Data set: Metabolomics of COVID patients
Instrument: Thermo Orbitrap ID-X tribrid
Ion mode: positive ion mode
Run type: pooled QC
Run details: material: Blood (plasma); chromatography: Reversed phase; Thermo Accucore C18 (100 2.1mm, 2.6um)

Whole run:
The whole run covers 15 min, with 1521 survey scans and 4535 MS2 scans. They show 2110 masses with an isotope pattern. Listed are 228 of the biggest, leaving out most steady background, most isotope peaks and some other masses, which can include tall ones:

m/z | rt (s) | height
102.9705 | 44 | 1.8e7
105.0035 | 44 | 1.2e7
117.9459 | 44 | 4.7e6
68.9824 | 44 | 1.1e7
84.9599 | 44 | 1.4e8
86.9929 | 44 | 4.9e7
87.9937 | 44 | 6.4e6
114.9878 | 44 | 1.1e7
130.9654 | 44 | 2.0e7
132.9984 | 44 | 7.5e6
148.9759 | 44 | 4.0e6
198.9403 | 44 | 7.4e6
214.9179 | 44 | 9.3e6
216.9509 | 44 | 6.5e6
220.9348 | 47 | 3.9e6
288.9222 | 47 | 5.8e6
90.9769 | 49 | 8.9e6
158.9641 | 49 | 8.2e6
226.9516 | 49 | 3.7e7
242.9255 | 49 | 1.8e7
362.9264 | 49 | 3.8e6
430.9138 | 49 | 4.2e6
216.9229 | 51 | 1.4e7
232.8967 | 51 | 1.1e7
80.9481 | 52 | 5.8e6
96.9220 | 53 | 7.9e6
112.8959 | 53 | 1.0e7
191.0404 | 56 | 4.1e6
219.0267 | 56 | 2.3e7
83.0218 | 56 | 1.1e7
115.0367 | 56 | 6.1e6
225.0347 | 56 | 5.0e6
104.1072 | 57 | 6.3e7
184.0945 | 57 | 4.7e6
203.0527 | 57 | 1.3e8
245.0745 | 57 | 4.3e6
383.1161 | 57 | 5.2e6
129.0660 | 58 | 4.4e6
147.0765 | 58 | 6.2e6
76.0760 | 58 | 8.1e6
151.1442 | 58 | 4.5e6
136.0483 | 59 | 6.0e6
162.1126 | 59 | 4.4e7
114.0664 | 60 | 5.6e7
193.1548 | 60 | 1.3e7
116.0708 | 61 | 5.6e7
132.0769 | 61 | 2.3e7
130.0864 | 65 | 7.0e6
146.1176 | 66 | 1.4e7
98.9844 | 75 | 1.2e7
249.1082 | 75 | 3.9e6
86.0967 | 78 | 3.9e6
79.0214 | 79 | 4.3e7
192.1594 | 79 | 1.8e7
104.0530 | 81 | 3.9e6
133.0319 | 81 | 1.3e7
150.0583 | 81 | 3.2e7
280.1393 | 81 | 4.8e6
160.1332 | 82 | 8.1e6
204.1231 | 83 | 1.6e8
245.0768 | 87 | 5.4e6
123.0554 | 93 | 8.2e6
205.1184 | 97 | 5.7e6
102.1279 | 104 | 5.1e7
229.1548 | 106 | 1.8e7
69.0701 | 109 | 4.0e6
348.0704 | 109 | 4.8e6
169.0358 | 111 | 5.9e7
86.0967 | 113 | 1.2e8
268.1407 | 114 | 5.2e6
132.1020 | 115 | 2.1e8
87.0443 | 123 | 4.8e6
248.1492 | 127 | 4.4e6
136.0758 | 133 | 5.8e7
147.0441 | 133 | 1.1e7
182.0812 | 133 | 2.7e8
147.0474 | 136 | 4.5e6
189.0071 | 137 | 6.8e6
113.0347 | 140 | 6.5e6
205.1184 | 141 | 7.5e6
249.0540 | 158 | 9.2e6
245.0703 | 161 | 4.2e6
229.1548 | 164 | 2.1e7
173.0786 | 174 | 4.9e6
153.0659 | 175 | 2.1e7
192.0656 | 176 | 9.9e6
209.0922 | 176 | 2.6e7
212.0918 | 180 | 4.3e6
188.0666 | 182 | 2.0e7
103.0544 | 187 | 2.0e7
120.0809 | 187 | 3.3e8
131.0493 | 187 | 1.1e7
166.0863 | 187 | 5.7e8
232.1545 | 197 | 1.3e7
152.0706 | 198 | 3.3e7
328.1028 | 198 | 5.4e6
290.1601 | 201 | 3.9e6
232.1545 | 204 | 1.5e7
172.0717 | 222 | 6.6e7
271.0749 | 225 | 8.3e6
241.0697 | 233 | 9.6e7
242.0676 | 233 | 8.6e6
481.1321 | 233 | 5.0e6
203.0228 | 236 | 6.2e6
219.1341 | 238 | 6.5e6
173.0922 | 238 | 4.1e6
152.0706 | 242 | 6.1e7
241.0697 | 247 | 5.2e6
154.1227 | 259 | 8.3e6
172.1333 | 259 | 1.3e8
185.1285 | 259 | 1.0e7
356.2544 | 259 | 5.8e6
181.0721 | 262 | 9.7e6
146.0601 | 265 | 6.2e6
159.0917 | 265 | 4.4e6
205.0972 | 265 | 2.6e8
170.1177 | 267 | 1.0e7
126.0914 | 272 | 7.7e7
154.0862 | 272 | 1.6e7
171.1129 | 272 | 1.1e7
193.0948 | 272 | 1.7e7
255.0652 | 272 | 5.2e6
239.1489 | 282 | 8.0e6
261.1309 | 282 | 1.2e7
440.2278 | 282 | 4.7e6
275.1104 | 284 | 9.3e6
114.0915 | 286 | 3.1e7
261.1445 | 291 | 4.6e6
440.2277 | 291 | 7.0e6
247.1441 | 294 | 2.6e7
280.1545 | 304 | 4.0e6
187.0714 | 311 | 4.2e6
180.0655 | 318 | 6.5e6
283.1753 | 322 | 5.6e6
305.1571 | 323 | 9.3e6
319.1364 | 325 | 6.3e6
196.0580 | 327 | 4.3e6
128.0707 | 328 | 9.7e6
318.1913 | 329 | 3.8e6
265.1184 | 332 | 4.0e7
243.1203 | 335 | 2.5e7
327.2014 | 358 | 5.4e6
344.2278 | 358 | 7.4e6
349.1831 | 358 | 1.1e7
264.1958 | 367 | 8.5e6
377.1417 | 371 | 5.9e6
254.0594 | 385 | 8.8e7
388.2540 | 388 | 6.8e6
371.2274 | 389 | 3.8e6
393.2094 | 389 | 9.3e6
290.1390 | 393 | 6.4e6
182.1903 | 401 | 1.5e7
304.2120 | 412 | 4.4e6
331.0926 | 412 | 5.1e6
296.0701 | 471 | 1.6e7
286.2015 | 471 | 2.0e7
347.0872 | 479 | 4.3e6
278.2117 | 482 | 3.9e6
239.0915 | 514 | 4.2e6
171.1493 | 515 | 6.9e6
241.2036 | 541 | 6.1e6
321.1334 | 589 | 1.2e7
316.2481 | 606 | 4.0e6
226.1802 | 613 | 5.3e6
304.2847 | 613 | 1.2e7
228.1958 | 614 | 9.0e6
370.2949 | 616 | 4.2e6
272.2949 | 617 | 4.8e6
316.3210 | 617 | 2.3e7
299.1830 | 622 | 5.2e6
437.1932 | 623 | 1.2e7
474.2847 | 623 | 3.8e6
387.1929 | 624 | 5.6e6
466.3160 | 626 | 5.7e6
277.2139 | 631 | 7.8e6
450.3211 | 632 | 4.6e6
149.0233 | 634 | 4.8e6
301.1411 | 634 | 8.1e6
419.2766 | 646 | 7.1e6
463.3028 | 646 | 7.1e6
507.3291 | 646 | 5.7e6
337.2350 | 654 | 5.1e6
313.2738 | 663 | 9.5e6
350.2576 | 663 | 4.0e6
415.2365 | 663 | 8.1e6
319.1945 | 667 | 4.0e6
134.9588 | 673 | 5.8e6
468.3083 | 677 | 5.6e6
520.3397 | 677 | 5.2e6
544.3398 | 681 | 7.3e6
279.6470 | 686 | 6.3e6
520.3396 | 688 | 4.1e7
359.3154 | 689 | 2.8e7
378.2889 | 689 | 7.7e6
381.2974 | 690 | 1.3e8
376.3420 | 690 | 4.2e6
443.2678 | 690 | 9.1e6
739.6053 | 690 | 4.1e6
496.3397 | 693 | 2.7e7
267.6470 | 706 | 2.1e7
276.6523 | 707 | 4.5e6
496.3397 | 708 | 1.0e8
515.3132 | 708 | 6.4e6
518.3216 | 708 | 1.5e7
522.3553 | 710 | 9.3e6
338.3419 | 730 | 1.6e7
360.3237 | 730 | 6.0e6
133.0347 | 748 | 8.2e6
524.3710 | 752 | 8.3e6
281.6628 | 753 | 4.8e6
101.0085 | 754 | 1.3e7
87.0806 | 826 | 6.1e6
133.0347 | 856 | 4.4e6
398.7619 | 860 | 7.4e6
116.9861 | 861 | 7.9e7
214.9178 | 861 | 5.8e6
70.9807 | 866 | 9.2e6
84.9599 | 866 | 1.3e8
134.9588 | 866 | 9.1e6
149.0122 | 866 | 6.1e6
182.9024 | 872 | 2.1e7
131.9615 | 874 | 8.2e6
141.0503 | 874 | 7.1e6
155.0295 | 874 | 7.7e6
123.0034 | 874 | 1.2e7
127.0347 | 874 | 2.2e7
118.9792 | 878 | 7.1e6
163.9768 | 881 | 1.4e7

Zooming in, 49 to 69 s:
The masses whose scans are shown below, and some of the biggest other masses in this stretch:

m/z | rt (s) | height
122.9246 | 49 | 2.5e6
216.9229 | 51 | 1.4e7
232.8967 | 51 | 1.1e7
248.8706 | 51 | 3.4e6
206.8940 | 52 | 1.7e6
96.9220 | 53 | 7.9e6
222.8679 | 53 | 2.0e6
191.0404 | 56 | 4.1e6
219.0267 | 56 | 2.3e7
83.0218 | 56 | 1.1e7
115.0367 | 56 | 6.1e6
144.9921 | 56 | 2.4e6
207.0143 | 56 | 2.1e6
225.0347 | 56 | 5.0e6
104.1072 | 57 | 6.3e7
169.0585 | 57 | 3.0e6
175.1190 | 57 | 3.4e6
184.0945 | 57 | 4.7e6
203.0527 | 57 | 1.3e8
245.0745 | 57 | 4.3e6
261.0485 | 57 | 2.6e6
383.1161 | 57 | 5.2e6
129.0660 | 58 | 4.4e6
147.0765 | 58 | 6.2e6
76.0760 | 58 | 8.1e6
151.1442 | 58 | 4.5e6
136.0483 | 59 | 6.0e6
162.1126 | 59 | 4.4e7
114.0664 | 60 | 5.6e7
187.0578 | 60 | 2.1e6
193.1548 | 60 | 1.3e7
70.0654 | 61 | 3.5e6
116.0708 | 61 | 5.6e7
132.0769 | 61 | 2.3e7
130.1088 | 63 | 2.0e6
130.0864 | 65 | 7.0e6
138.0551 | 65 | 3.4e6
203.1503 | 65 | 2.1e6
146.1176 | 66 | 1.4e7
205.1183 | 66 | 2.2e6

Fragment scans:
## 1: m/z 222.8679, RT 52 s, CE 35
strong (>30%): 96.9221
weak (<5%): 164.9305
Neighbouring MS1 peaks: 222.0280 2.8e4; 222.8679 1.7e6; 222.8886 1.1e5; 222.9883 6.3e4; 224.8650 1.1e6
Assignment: Likely inorganic or metal-containing ion. Estimated probability 0.80.

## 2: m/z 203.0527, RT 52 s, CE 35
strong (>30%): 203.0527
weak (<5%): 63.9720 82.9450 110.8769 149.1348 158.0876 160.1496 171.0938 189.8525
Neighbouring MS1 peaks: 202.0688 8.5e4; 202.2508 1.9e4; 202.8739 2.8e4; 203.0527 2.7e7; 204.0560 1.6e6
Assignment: Ion formula probably C6H12NaO6+. A better scan would help confirm this.

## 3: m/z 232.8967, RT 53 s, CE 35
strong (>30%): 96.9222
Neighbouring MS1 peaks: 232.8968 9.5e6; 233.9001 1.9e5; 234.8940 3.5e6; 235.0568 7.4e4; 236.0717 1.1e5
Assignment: Likely salt cluster ion: C2H2O4ClNa3K+. Estimated probability 0.97.

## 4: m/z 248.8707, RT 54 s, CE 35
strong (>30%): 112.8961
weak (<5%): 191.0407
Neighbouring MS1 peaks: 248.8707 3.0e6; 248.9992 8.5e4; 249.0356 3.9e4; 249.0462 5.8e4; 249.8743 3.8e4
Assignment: Likely inorganic or metal-containing ion. Estimated probability 0.80.

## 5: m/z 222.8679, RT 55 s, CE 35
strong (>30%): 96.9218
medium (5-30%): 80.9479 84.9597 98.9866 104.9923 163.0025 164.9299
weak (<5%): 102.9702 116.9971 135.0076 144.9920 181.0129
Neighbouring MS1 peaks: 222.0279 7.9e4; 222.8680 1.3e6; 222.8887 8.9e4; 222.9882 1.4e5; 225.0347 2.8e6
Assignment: Likely inorganic or metal-containing ion. Estimated probability 0.80.

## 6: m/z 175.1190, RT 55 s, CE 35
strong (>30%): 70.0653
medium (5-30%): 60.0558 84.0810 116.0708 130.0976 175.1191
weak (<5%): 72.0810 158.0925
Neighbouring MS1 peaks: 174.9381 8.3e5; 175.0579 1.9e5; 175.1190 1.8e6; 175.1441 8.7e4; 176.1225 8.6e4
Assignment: Putatively Arginine (C6H14N4O2, [M+H]+): N=C(N)NCCCC(N)C(=O)O. Belongs to Organic acids and derivatives > Carboxylic acids and derivatives.

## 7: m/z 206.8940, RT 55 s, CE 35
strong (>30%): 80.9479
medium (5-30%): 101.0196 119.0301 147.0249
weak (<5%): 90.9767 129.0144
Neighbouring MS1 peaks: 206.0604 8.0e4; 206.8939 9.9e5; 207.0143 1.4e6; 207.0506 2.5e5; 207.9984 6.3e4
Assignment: Likely salt cluster ion: CHO2Cl2Na4+. A better scan would help confirm this. Estimated probability 0.95. The spectrum may be mixed.

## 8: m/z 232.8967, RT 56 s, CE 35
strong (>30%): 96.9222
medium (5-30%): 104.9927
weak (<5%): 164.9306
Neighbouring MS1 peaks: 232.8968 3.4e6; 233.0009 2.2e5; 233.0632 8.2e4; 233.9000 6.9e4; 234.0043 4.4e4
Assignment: Likely salt cluster ion: C2O2ClF3Na2K+. Estimated probability 0.96.

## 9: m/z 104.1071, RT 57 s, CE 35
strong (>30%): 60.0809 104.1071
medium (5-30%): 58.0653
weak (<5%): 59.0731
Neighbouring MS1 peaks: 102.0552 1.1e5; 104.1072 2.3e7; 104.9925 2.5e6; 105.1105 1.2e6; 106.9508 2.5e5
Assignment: C5H14NO, seen as [M]+; assigned to Choline, C[N+](C)(C)CCO. Estimated probability 0.93. Class: Organonitrogen compounds.
Chance of each structure for C5H14NO [M]+: Choline, C[N+](C)(C)CCO 0.93 | something else 0.07

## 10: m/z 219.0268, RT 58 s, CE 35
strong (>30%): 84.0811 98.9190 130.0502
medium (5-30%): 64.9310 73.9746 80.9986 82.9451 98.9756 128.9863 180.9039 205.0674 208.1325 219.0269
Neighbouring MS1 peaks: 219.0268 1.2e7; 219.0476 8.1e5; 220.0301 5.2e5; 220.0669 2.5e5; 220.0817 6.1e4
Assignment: Appears at about the same time as scan 2, and together they fit one molecule, C6H12O6, as [M+Na]+ there and [M+K]+ here. Going by this scan only: Small ions: 130.0502 C5H8NO3+.

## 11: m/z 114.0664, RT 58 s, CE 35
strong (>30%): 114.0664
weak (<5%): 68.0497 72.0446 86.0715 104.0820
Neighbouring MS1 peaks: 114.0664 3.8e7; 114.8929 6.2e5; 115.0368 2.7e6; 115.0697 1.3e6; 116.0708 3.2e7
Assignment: Ion formula C4H8N3O+; adduct and structure open. Estimated probability 1.00.
Chance of each structure: Creatinine, Cn1cc(O)nc1N as [M+H]+ 0.14 | Creatine, CN(CC(=O)O)C(=N)N as [M+H-H2O]+ 0.12 | something else 0.74

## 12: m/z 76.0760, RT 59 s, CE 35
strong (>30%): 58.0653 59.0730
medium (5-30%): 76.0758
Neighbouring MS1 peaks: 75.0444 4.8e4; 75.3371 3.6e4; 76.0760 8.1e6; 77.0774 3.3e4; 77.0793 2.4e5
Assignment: [M+H]+ of C3H9NO, probably Trimethylamine N-oxide, C[N+](C)(C)[O-]. Estimated probability 0.90. Class: Organonitrogen compounds.
Chance of each structure for C3H9NO [M+H]+: Trimethylamine N-oxide, C[N+](C)(C)[O-] 0.90 | something else 0.10

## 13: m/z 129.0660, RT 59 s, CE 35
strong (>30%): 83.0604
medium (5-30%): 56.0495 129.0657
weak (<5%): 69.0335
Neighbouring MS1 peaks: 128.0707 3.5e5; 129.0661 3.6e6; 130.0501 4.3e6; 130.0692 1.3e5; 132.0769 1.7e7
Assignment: Likely formula C5H8N2O2 ([M+H]+, ion C5H9N2O2+). Estimated probability 0.88. Class: Carboxylic acids and derivatives.
Chance of each structure for C5H8N2O2 [M+H]+: 1,4,5,6-tetrahydropyridazine-6-carboxylic acid, O=C(O)C1CCC=NN1 0.09 | 3-methyl-4,5-dihydro-1H-pyrazole-5-carboxylic acid, CC1=NNC(C(=O)O)C1 0.08 | 1,2,5,6-tetrahydropyrimidine-6-carboxylic acid, O=C(O)C1CC=NCN1 0.07 | 2-Amino-4-cyanobutanoic acid, N#CCCC(N)C(=O)O 0.06 | something else 0.70

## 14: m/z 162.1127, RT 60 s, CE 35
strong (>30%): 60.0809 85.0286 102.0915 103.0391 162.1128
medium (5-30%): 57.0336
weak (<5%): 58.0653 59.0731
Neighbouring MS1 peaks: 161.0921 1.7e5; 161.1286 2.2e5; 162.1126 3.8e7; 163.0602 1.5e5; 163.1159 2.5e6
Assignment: Ion formula C7H16NO3+; adduct and structure open. Estimated probability 1.00. Class: Organonitrogen compounds.

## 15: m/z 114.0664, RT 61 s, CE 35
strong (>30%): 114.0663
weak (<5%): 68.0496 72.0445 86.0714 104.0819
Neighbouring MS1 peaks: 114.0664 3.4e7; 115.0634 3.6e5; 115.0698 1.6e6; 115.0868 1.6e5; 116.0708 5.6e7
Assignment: Ion formula C4H8N3O+; adduct and structure open. Estimated probability 1.00.
Chance of each structure: Creatinine, Cn1cc(O)nc1N as [M+H]+ 0.14 | Creatine, CN(CC(=O)O)C(=N)N as [M+H-H2O]+ 0.12 | something else 0.74

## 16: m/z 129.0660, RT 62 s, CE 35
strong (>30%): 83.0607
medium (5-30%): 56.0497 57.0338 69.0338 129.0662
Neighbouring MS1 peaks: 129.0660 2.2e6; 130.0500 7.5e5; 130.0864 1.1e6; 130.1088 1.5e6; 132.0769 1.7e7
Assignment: Likely formula C5H8N2O2 ([M+H]+, ion C5H9N2O2+). Estimated probability 0.87. Class: Carboxylic acids and derivatives.
Chance of each structure for C5H8N2O2 [M+H]+: 1,4,5,6-tetrahydropyridazine-6-carboxylic acid, O=C(O)C1CCC=NN1 0.09 | 3-methyl-4,5-dihydro-1H-pyrazole-5-carboxylic acid, CC1=NNC(C(=O)O)C1 0.08 | 1,2,5,6-tetrahydropyrimidine-6-carboxylic acid, O=C(O)C1CC=NCN1 0.07 | 2-Amino-4-cyanobutanoic acid, N#CCCC(N)C(=O)O 0.06 | something else 0.70

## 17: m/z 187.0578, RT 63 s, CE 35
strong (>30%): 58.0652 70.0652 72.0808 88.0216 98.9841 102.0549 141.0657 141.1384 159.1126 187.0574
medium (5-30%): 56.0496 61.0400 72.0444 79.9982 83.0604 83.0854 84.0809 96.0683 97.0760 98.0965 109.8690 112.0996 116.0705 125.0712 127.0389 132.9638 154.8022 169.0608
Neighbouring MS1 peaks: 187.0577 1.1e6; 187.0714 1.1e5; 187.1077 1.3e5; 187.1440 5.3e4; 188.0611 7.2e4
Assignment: Small ions: 141.0657 C6H9N2O2+, 83.0604 C4H7N2+, 56.0496 C3H6N+.

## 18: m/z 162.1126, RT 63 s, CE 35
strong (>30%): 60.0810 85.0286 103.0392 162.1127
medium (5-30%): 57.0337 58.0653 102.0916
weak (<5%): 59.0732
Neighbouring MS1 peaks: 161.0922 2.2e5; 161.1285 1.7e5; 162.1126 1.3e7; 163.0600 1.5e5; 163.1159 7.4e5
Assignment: Ion formula C7H16NO3+; adduct and structure open. Estimated probability 1.00.

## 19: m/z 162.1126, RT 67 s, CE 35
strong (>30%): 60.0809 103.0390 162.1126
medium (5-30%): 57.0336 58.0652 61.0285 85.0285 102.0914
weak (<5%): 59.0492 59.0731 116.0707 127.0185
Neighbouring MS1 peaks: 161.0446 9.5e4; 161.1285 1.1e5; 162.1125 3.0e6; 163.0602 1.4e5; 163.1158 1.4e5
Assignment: Ion formula C7H16NO3+; adduct and structure open. Estimated probability 1.00. Class: Organonitrogen compounds.

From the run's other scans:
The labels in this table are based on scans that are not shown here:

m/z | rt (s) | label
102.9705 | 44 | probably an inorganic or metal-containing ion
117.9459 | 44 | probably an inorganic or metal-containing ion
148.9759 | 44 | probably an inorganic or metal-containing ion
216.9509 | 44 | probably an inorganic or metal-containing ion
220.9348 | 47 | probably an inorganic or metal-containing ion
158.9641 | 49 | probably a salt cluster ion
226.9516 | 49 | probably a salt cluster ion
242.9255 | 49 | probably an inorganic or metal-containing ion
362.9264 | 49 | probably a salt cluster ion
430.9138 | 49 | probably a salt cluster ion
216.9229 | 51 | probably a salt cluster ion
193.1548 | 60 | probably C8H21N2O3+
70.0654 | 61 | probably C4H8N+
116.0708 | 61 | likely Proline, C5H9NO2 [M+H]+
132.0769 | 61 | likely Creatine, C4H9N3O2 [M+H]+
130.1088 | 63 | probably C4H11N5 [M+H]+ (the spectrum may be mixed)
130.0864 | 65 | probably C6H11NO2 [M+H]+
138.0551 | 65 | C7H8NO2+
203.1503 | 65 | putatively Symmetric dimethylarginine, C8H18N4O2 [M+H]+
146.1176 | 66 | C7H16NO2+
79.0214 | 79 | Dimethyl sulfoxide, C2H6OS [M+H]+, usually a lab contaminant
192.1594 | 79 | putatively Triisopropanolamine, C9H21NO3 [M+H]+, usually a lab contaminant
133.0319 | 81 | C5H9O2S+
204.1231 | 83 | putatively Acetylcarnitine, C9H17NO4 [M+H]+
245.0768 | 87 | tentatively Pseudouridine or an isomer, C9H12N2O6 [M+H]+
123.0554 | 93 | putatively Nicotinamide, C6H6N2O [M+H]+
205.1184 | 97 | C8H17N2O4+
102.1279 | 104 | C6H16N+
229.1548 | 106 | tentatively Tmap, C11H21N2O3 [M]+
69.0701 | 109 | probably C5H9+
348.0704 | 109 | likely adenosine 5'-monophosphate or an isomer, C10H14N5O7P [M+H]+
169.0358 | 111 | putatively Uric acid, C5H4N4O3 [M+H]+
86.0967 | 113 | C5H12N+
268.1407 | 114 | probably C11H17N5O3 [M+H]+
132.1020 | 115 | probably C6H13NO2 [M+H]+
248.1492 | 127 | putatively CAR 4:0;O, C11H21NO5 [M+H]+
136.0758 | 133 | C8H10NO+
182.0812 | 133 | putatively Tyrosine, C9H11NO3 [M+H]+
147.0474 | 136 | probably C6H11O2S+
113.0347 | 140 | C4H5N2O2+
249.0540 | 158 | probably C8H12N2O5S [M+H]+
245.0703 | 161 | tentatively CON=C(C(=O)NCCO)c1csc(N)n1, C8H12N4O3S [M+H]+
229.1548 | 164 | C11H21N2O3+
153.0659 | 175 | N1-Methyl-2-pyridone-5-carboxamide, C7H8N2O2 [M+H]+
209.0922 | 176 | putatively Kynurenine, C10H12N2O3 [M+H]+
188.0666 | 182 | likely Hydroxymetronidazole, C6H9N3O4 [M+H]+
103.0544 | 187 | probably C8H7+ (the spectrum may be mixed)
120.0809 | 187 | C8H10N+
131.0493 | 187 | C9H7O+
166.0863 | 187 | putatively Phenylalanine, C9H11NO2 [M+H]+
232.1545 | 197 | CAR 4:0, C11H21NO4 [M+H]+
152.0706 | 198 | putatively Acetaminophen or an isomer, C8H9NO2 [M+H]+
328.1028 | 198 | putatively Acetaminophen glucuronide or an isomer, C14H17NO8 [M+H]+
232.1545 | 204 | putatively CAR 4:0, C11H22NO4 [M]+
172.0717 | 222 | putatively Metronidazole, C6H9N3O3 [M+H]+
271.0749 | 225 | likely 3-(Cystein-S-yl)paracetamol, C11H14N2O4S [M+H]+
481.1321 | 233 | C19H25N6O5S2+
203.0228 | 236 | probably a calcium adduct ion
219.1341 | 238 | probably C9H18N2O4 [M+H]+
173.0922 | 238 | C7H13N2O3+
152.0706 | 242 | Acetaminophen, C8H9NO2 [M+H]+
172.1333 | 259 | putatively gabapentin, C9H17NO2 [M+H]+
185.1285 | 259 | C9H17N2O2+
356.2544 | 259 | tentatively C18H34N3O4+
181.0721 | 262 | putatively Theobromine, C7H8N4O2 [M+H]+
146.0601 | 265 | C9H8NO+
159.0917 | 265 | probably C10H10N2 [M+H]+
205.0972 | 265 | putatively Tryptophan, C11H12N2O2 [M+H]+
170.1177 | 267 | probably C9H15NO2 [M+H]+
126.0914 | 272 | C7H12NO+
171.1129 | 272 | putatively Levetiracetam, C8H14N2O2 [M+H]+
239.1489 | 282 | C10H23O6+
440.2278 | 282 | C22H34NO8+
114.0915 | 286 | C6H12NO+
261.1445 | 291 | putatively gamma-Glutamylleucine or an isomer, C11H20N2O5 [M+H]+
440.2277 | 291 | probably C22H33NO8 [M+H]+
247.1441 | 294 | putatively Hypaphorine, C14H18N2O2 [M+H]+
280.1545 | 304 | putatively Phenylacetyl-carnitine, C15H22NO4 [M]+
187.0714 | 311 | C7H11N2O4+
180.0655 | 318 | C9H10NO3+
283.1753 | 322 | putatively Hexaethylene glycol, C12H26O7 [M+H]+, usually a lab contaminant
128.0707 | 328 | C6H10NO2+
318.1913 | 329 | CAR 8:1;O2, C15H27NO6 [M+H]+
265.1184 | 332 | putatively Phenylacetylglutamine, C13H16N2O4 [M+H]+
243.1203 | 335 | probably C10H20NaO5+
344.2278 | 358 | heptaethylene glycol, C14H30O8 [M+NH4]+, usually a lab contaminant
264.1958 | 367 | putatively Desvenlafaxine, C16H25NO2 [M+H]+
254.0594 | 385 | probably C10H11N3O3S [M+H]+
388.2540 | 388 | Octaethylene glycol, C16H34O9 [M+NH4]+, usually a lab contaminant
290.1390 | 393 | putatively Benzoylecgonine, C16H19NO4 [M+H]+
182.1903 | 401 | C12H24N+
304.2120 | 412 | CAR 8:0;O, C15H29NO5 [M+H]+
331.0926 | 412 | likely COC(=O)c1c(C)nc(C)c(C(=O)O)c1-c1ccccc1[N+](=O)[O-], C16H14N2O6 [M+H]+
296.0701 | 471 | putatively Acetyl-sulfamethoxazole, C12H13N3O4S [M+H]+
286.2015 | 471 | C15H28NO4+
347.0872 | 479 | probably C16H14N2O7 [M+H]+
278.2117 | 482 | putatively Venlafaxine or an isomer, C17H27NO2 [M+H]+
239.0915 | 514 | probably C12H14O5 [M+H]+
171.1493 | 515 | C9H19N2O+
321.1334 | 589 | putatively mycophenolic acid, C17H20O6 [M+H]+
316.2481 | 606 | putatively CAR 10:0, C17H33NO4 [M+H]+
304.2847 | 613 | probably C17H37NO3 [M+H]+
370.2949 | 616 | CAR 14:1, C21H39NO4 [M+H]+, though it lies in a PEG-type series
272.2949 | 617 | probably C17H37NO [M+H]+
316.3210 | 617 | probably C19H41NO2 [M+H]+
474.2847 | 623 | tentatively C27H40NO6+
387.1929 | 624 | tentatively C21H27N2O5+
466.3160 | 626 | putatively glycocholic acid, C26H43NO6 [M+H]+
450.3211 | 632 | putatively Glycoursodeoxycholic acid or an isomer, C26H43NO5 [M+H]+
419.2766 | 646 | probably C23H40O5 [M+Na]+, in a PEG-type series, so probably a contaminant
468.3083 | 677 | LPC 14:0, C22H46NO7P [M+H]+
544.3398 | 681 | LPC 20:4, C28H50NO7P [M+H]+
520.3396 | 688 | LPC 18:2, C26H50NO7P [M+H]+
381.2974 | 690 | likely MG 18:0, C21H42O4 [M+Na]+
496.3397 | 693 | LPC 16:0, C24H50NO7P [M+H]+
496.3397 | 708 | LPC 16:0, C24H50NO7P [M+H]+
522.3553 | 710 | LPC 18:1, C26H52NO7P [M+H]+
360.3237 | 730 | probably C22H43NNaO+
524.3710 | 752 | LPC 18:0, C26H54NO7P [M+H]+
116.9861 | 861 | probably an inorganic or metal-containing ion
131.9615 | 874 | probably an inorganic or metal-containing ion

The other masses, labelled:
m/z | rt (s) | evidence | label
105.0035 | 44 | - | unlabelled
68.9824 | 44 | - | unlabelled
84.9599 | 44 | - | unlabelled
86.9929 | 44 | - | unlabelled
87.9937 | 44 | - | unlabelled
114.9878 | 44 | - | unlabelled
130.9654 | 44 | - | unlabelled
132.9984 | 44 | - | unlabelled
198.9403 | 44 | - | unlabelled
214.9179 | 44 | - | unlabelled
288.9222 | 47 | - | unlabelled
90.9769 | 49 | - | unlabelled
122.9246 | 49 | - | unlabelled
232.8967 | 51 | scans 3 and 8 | probably a salt cluster ion
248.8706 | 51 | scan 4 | probably an inorganic or metal-containing ion
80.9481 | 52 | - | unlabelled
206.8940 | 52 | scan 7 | probably a salt cluster ion
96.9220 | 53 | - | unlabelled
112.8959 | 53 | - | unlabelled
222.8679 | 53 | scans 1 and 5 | probably an inorganic or metal-containing ion
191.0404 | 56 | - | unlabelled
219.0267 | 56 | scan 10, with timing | probably [M+K]+ of the molecule that gives 203.0527 (tentatively C6H12O6)
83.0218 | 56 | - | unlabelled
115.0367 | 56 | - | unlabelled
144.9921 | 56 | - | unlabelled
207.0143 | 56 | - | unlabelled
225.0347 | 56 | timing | probably [M+2Na-H]+ of the molecule that gives 203.0527 (tentatively C6H12O6)
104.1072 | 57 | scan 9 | Choline, C5H14NO [M]+
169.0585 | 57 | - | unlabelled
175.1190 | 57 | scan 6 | putatively Arginine, C6H14N4O2 [M+H]+
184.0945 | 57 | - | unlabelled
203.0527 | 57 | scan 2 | tentatively C6H12NaO6+, which with 219.0267, 225.0347 and 383.1161 fits [M+Na]+ of C6H12O6
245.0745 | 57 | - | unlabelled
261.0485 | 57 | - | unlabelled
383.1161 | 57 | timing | probably [2M+Na]+ of the molecule that gives 203.0527 (tentatively C6H12O6)
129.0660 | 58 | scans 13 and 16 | probably C5H8N2O2 [M+H]+
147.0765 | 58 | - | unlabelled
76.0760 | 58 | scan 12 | likely Trimethylamine N-oxide, C3H9NO [M+H]+
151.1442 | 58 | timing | probably [2M+H]+ of the molecule that gives 76.0760 (likely Trimethylamine N-oxide)
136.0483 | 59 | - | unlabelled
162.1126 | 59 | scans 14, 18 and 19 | C7H16NO3+
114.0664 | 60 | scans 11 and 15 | C4H8N3O+
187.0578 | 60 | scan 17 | unlabelled
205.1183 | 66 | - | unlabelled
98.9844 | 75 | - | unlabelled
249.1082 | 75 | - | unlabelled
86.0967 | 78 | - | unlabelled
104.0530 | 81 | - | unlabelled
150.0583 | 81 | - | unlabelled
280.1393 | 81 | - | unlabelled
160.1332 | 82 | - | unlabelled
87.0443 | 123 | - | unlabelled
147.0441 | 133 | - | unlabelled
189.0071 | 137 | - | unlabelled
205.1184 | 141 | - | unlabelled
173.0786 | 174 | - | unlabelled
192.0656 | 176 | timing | probably [M+H-NH3]+ of the molecule that gives 209.0922 (putatively Kynurenine)
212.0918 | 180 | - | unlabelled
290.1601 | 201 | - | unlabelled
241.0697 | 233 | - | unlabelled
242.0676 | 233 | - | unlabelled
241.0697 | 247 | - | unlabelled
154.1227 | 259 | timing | probably [M+H-H2O]+ of the molecule that gives 172.1333 (putatively gabapentin)
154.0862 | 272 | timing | probably [M+H-NH3]+ of the molecule that gives 171.1129 (putatively Levetiracetam)
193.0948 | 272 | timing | probably [M+Na]+ of the molecule that gives 171.1129 (putatively Levetiracetam)
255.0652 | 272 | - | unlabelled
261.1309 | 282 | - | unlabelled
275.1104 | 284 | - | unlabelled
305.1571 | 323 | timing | probably [M+Na]+ of the molecule that gives 283.1753 (putatively Hexaethylene glycol), usually a lab contaminant
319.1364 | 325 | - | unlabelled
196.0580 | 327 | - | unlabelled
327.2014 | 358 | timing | probably [M+H]+ of the molecule that gives 344.2278 (heptaethylene glycol), usually a lab contaminant
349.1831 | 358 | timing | probably [M+Na]+ of the molecule that gives 344.2278 (heptaethylene glycol), usually a lab contaminant
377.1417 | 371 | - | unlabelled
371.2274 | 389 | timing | probably [M+H]+ of the molecule that gives 388.2540 (Octaethylene glycol), usually a lab contaminant
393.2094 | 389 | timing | probably [M+Na]+ of the molecule that gives 388.2540 (Octaethylene glycol), usually a lab contaminant
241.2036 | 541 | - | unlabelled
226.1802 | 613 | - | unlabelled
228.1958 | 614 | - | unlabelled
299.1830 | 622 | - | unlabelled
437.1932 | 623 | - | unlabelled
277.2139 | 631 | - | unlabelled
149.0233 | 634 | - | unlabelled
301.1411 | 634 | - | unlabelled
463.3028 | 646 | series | probably an ethoxylated polymer, in a series 44.026 Da apart in neutral mass
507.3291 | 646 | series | probably an ethoxylated polymer, in a series 44.026 Da apart in neutral mass
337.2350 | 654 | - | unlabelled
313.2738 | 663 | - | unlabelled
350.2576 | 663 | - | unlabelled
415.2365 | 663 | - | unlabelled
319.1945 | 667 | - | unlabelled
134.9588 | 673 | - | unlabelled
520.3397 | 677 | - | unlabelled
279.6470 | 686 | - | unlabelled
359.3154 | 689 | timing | probably [M+H]+ of the molecule that gives 381.2974 (likely MG 18:0)
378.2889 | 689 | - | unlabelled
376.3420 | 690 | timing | probably [M+NH4]+ of the molecule that gives 381.2974 (likely MG 18:0)
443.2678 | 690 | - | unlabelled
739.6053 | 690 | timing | probably [2M+Na]+ of the molecule that gives 381.2974 (likely MG 18:0)
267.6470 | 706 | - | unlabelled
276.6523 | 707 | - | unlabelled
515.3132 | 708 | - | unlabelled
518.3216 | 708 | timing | probably [M+Na]+ of the molecule that gives 496.3397 (LPC 16:0)
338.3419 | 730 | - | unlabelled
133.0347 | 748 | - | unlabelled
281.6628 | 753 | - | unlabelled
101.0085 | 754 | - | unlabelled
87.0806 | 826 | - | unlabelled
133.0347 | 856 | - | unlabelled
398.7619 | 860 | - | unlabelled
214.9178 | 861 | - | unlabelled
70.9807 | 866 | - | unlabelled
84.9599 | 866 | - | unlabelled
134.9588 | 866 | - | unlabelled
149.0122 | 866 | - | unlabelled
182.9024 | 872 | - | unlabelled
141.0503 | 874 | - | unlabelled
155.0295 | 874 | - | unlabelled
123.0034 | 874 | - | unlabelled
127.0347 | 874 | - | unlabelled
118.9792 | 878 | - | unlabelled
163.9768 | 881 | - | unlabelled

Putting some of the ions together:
- At 57 s, 4 masses probably come from one molecule, C6H12O6: 203.0527 [M+Na]+, 219.0267 [M+K]+, 225.0347 [M+2Na-H]+ and 383.1161 [2M+Na]+.
- At 58 s, 2 masses probably come from one molecule, likely Trimethylamine N-oxide (C3H9NO): 76.0760 [M+H]+ and 151.1442 [2M+H]+.
- At 176 s, 2 masses probably come from one molecule, putatively Kynurenine (C10H12N2O3): 209.0922 [M+H]+ and 192.0656 [M+H-NH3]+.
- At 259 s, 2 masses probably come from one molecule, putatively gabapentin (C9H17NO2): 172.1333 [M+H]+ and 154.1227 [M+H-H2O]+.
- At 272 s, 3 masses probably come from one molecule, putatively Levetiracetam (C8H14N2O2): 171.1129 [M+H]+, 193.0948 [M+Na]+ and 154.0862 [M+H-NH3]+.
- At 322 s, 2 masses probably come from one molecule, putatively Hexaethylene glycol (C12H26O7), usually a lab contaminant: 283.1753 [M+H]+ and 305.1571 [M+Na]+.
- At 358 s, 3 masses probably come from one molecule, heptaethylene glycol (C14H30O8), usually a lab contaminant: 344.2278 [M+NH4]+, 327.2014 [M+H]+ and 349.1831 [M+Na]+.
- At 388 s, 3 masses probably come from one molecule, Octaethylene glycol (C16H34O9), usually a lab contaminant: 388.2540 [M+NH4]+, 371.2274 [M+H]+ and 393.2094 [M+Na]+.
- At 690 s, 4 masses probably come from one molecule, likely MG 18:0 (C21H42O4): 381.2974 [M+Na]+, 359.3154 [M+H]+, 376.3420 [M+NH4]+ and 739.6053 [2M+Na]+.
- At 708 s, 2 masses probably come from one molecule, LPC 16:0 (C24H50NO7P): 496.3397 [M+H]+ and 518.3216 [M+Na]+.